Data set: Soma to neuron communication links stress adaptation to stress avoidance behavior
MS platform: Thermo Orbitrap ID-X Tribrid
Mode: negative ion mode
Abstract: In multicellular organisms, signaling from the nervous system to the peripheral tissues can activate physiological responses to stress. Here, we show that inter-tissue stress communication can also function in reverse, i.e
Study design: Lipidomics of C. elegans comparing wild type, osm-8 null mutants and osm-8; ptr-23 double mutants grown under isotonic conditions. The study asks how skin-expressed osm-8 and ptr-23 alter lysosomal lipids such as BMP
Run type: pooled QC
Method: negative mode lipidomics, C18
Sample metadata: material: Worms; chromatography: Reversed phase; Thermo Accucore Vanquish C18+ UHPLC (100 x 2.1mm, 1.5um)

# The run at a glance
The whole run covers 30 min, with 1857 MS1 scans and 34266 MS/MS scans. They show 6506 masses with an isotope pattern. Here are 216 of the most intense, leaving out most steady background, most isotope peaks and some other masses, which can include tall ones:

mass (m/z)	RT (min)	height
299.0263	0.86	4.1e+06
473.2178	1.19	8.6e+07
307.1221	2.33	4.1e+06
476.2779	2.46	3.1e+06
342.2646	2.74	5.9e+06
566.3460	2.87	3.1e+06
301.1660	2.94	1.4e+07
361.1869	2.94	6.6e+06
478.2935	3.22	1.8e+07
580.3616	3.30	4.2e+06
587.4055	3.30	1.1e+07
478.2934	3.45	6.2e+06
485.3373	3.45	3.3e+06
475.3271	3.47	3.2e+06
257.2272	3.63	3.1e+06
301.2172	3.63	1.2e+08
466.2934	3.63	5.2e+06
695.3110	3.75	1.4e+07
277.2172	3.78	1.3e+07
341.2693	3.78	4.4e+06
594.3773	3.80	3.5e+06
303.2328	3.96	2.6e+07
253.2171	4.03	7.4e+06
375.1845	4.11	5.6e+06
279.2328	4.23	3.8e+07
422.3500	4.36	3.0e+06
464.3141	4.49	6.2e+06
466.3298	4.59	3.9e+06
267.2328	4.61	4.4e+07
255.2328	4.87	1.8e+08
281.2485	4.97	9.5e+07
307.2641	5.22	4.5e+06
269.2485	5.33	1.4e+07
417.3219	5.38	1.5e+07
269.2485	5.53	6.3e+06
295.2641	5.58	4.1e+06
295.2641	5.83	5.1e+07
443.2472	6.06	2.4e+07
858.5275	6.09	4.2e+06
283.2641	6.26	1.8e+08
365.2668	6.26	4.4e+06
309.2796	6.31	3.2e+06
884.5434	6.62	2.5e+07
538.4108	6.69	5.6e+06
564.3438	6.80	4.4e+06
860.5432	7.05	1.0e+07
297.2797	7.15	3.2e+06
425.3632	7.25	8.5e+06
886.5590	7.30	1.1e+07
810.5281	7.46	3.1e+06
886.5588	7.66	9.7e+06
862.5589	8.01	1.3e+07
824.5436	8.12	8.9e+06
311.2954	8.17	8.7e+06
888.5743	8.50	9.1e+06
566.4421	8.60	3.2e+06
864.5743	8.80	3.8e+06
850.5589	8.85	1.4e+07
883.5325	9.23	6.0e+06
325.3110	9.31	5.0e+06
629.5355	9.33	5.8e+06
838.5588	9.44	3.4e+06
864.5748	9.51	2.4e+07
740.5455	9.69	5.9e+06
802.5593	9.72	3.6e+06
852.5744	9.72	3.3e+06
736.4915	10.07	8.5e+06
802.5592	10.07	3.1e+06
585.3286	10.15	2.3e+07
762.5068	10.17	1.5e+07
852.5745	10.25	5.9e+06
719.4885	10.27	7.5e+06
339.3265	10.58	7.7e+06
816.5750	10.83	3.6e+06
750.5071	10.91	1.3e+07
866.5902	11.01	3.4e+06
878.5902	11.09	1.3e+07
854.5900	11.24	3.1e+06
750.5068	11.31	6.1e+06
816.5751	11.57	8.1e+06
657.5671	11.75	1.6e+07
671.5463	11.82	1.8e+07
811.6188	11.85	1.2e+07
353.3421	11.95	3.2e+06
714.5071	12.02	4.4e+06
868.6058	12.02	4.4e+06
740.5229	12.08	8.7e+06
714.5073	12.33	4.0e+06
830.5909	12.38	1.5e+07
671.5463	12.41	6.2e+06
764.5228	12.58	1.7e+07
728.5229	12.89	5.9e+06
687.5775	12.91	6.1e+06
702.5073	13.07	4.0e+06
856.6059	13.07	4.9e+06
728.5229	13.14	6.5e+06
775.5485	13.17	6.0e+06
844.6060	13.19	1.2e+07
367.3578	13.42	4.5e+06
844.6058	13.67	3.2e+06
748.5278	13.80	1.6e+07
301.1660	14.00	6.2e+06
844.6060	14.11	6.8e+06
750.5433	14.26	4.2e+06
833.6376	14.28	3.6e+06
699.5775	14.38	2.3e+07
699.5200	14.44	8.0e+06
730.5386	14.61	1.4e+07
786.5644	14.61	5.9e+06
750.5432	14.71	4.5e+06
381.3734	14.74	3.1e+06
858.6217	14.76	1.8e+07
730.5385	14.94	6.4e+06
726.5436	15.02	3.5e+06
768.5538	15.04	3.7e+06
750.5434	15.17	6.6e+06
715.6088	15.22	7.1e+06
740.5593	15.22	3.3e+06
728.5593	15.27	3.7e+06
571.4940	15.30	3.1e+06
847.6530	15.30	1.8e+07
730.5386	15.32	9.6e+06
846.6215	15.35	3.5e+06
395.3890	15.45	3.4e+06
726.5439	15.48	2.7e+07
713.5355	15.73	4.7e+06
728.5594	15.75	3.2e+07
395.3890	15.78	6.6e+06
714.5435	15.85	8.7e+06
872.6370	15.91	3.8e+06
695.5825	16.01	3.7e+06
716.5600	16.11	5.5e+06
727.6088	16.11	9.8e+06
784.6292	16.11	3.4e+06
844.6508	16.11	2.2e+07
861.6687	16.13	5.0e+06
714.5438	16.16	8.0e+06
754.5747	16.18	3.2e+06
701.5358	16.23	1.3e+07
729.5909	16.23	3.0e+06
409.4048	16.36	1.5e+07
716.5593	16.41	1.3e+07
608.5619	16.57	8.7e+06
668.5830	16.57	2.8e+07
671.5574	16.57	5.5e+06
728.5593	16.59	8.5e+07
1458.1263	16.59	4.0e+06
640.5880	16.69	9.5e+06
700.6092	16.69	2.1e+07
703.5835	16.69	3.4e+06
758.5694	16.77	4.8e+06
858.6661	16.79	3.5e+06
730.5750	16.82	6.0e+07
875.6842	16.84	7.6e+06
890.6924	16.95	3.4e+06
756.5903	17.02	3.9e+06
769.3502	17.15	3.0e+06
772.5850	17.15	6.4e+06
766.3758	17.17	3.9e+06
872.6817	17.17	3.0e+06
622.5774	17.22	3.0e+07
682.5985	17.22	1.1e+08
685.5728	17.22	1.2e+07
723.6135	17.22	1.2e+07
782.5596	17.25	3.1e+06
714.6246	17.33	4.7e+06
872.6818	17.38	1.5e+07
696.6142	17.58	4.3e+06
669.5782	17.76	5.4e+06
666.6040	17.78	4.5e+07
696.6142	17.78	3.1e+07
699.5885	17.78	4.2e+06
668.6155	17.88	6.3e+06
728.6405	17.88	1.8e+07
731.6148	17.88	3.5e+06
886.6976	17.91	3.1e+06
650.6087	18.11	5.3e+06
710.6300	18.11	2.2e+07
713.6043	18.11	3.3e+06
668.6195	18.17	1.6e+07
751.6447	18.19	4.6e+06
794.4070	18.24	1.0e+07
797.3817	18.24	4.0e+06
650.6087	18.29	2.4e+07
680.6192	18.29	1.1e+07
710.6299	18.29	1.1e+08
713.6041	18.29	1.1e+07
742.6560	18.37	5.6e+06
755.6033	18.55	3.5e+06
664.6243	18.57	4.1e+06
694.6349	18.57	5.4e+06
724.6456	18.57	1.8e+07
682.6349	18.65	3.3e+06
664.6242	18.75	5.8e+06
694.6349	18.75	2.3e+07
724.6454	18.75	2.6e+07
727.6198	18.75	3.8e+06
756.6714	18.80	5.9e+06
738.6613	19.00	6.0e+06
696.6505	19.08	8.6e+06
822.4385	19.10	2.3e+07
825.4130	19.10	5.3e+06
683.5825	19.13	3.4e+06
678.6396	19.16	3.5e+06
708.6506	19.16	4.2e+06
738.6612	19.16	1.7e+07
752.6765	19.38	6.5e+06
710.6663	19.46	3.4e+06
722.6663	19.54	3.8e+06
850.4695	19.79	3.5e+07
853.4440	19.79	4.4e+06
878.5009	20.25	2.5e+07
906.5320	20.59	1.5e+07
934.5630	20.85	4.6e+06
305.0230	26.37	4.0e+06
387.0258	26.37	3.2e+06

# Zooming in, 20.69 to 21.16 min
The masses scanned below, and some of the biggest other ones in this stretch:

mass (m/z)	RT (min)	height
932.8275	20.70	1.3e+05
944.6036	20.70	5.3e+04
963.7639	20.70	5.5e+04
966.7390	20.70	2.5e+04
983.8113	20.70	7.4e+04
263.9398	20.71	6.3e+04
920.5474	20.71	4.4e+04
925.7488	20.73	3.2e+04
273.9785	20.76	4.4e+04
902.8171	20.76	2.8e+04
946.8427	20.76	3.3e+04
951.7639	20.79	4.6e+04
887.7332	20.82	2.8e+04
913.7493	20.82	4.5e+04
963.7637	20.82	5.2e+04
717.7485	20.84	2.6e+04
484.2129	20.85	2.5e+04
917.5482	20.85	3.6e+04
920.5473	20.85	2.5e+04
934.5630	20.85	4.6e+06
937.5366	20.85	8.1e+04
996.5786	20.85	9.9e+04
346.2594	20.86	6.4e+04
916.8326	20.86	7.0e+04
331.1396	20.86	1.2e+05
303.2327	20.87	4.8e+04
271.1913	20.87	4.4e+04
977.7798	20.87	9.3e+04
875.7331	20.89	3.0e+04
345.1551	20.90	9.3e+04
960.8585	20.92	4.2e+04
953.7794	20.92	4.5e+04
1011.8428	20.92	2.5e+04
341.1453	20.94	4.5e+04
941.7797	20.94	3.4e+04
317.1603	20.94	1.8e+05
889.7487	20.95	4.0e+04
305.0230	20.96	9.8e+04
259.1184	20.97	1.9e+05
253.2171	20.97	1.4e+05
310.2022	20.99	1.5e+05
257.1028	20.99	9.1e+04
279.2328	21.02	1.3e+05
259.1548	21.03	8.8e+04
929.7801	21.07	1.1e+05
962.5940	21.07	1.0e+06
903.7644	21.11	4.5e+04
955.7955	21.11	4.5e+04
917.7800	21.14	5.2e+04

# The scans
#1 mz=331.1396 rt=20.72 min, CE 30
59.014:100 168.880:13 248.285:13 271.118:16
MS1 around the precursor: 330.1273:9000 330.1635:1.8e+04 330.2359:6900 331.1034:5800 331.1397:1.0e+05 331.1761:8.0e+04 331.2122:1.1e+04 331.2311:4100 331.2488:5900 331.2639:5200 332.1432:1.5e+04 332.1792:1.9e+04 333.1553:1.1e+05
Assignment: Composition C15H23O8-; not identified further.
Peak assignments:
59.014 = C2H3O2-
271.118 = C13H19O6- (loss of C2H4O2)

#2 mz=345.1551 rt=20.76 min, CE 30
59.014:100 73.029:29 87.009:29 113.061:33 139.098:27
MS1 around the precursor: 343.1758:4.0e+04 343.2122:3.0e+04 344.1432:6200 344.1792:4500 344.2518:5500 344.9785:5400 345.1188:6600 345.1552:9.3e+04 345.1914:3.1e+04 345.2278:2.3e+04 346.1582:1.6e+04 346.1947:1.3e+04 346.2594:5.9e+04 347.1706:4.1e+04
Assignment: Composition C16H25O8-; not identified further.
Peak assignments:
59.014 = C2H3O2-
73.029 = C3H5O2-
87.009 = C3H3O3-
113.061 = C6H9O2-

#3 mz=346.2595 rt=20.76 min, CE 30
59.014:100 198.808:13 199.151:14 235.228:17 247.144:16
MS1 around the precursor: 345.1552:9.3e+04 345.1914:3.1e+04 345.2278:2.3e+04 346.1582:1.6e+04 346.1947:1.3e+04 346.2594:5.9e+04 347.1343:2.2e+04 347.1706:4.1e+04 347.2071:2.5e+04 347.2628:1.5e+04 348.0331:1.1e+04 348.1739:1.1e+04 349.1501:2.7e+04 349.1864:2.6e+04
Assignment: Composition C18H36NO5-; not identified further.
Peak assignments:
59.014 = C2H3O2-

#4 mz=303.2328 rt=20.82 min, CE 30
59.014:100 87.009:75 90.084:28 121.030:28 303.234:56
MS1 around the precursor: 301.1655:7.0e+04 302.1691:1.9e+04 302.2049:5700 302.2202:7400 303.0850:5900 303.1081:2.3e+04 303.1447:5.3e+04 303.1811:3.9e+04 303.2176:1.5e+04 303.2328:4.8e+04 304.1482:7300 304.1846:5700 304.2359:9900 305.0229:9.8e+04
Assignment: Composition C20H31O2-; not identified further.
Peak assignments:
59.014 = C2H3O2-
121.030 = C7H5O2-
303.234 = C20H31O2- precursor

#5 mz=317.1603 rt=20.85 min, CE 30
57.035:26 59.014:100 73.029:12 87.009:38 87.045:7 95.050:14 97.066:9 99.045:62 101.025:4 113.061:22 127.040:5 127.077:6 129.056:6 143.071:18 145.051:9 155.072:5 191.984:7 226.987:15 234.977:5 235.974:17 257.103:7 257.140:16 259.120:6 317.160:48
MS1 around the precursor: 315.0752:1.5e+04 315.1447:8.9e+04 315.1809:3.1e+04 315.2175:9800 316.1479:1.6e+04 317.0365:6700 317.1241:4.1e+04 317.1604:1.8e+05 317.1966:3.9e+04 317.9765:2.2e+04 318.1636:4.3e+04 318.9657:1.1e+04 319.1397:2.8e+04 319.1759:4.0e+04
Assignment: Tentative composition C15H25O7-.
Peak assignments:
57.035 = C3H5O-
59.014 = C2H3O2-
73.029 = C3H5O2-
87.009 = C3H3O3-
87.045 = C4H7O2-
95.050 = C6H7O-
97.066 = C6H9O-
99.045 = C5H7O2-
101.025 = C4H5O3-
113.061 = C6H9O2-
127.040 = C6H7O3-
127.077 = C7H11O2-
129.056 = C6H9O3-
143.071 = C7H11O3-
145.051 = C6H9O4-
155.072 = C8H11O3-
257.103 = C12H17O6- (loss of C3H8O)
257.140 = C13H21O5- (loss of C2H4O2)
317.160 = C15H25O7- precursor

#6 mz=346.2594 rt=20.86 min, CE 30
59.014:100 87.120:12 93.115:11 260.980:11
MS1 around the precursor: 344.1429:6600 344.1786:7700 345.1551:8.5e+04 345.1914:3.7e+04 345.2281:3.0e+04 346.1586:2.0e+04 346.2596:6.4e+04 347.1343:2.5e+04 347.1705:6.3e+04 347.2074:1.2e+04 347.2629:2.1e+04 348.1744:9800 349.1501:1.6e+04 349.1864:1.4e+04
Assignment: Composition C18H36NO5-; not identified further.
Peak assignments:
59.014 = C2H3O2-

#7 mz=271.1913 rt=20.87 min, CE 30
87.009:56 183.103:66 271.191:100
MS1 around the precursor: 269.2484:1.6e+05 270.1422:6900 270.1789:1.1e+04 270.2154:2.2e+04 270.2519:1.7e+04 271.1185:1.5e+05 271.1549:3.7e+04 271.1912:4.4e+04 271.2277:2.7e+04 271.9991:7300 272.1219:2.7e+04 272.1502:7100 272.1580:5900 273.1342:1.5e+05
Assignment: Composition C15H27O4-; not identified further.
Peak assignments:
87.009 = C3H3O3-
183.103 = C10H15O3- (loss of C5H12O)
271.191 = C15H27O4- precursor

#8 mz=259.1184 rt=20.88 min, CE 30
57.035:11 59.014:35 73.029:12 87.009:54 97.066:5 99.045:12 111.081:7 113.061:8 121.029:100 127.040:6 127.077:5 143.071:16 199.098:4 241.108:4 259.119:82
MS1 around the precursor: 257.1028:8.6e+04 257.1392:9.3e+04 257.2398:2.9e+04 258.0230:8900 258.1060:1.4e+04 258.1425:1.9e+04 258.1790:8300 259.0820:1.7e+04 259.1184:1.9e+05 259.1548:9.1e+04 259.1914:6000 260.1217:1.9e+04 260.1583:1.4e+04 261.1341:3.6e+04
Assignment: Composition C12H19O6-; not identified further.
Peak assignments:
57.035 = C3H5O-
59.014 = C2H3O2-
73.029 = C3H5O2-
87.009 = C3H3O3-
97.066 = C6H9O-
99.045 = C5H7O2-
111.081 = C7H11O-
113.061 = C6H9O2-
121.029 = C7H5O2-
127.040 = C6H7O3-
127.077 = C7H11O2-
143.071 = C7H11O3-
199.098 = C10H15O4- (loss of C2H4O2)
241.108 = C12H17O5- (loss of H2O)
259.119 = C12H19O6- precursor

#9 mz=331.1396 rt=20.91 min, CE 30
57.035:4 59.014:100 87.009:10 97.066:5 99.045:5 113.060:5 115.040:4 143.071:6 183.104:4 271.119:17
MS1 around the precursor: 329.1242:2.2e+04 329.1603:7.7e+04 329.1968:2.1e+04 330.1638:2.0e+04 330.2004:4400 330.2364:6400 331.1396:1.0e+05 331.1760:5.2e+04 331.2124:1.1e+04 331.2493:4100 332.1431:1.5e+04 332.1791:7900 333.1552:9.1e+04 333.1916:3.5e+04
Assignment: Composition C15H23O8-; not identified further.
Peak assignments:
57.035 = C3H5O-
59.014 = C2H3O2-
87.009 = C3H3O3-
97.066 = C6H9O-
99.045 = C5H7O2-
113.060 = C6H9O2-
115.040 = C5H7O3-
143.071 = C7H11O3-
271.119 = C13H19O6- (loss of C2H4O2)

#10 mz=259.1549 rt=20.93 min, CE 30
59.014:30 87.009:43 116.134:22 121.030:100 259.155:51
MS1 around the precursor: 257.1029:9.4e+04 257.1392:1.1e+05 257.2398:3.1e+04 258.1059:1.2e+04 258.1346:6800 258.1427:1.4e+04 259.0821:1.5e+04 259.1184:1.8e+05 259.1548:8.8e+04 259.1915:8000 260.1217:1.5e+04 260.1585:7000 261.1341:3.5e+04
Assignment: Composition C13H23O5-; not identified further.
Peak assignments:
59.014 = C2H3O2-
87.009 = C3H3O3-
121.030 = C7H5O2-
259.155 = C13H23O5- precursor

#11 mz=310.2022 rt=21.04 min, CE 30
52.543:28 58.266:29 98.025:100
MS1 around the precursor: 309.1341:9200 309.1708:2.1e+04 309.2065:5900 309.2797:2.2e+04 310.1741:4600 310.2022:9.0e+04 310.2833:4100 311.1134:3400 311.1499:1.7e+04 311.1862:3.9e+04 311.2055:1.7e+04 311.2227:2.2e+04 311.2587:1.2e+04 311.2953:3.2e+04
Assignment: Composition C17H28NO4-; not identified further. A better scan would help confirm this.
Peak assignments:
98.025 = C4H4NO2-

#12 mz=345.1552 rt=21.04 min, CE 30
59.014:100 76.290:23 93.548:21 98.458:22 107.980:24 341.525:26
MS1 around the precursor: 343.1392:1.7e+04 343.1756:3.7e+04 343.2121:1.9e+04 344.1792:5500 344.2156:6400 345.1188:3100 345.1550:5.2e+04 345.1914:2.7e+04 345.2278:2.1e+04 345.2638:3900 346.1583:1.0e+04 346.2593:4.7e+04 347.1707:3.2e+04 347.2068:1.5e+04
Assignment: Composition C16H25O8-; not identified further. A better scan would help confirm this. Some main peaks are unassigned, so the spectrum may be mixed. The spectrum may be mixed.

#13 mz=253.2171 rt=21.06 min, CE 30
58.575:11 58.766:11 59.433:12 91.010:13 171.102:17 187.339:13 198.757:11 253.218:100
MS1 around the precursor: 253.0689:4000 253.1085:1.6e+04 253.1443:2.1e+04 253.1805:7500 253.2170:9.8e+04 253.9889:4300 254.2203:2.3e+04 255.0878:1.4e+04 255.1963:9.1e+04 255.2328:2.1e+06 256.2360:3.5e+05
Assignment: Composition C16H29O2-; not identified further. A better scan would help confirm this.

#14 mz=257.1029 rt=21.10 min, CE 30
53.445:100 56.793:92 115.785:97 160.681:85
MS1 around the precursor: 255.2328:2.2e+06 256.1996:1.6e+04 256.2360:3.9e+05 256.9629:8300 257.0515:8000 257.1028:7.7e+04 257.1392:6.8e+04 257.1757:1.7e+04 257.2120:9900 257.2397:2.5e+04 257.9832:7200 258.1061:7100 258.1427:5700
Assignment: Composition C12H17O6-; not identified further. A better scan would help confirm this. The spectrum may be mixed.

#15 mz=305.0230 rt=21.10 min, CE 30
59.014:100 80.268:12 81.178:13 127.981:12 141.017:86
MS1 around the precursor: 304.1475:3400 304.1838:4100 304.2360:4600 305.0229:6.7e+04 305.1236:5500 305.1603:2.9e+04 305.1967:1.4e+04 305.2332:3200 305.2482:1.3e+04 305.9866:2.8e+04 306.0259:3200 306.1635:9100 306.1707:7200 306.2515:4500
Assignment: Likely salt cluster ion: C8H12O8Na3-. A better scan would help confirm this. The spectrum may be mixed.

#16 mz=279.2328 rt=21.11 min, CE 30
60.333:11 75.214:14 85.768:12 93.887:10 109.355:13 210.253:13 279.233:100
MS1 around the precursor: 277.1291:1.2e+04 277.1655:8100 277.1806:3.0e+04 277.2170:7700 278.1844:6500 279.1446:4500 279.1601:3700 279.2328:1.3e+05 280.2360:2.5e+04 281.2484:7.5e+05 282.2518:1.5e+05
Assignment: Composition C18H31O2-; not identified further. A better scan would help confirm this.

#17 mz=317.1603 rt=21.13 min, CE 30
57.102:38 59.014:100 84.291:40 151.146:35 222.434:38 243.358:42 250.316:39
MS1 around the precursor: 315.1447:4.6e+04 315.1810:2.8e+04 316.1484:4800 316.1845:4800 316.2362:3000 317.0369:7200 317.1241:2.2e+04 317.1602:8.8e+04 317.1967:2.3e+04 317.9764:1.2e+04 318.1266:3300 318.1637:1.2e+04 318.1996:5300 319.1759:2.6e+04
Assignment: Tentative composition C15H25O7-. Some main peaks are unassigned, so the spectrum may be mixed.

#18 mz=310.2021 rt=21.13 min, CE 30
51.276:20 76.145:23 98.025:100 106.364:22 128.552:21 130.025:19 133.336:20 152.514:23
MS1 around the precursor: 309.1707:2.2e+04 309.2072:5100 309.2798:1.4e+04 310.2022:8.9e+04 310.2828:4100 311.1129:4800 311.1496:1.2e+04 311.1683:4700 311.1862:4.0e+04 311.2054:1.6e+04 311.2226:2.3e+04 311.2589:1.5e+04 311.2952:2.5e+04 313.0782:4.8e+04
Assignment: Composition C17H28NO4-; not identified further. A better scan would help confirm this. Some main peaks are unassigned, so the spectrum may be mixed.

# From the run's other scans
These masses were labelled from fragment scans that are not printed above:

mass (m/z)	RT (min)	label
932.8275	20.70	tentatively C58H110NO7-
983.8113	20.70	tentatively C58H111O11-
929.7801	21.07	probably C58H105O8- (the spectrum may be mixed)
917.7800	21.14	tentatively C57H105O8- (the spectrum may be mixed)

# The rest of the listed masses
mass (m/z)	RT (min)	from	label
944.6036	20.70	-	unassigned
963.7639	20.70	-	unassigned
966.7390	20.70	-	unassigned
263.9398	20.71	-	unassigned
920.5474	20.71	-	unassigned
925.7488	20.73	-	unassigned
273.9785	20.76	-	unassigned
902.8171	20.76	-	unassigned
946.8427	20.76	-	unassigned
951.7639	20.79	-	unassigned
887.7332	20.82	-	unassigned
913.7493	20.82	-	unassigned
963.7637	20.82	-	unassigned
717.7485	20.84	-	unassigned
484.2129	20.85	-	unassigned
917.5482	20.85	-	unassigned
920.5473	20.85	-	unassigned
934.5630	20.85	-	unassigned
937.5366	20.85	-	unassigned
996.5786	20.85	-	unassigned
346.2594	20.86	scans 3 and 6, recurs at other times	C18H36NO5- (perhaps background, or a peak's tail)
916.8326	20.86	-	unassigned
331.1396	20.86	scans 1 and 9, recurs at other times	C15H23O8- (perhaps background, or a peak's tail)
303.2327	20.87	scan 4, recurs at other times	C20H31O2- (perhaps background, or a peak's tail)
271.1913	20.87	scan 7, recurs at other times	C15H27O4- (perhaps background, or a peak's tail)
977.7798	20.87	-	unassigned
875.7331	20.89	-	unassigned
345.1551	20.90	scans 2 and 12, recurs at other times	C16H25O8- (perhaps background, or a peak's tail)
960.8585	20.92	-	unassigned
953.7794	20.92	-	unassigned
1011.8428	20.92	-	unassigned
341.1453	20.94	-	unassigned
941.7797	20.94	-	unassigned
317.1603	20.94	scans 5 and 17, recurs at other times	tentatively C15H25O7- (perhaps background, or a peak's tail)
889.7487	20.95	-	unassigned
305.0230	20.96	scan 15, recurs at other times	probably a salt cluster ion (perhaps background, or a peak's tail)
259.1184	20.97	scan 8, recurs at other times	C12H19O6- (perhaps background, or a peak's tail)
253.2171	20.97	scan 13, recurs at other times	probably C16H29O2- (perhaps background, or a peak's tail)
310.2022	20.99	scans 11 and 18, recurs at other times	probably C17H28NO4- (perhaps background, or a peak's tail)
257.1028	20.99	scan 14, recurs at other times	probably C12H17O6- (the spectrum may be mixed) (perhaps background, or a peak's tail)
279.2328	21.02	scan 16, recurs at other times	probably C18H31O2- (perhaps background, or a peak's tail)
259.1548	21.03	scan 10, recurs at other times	C13H23O5- (perhaps background, or a peak's tail)
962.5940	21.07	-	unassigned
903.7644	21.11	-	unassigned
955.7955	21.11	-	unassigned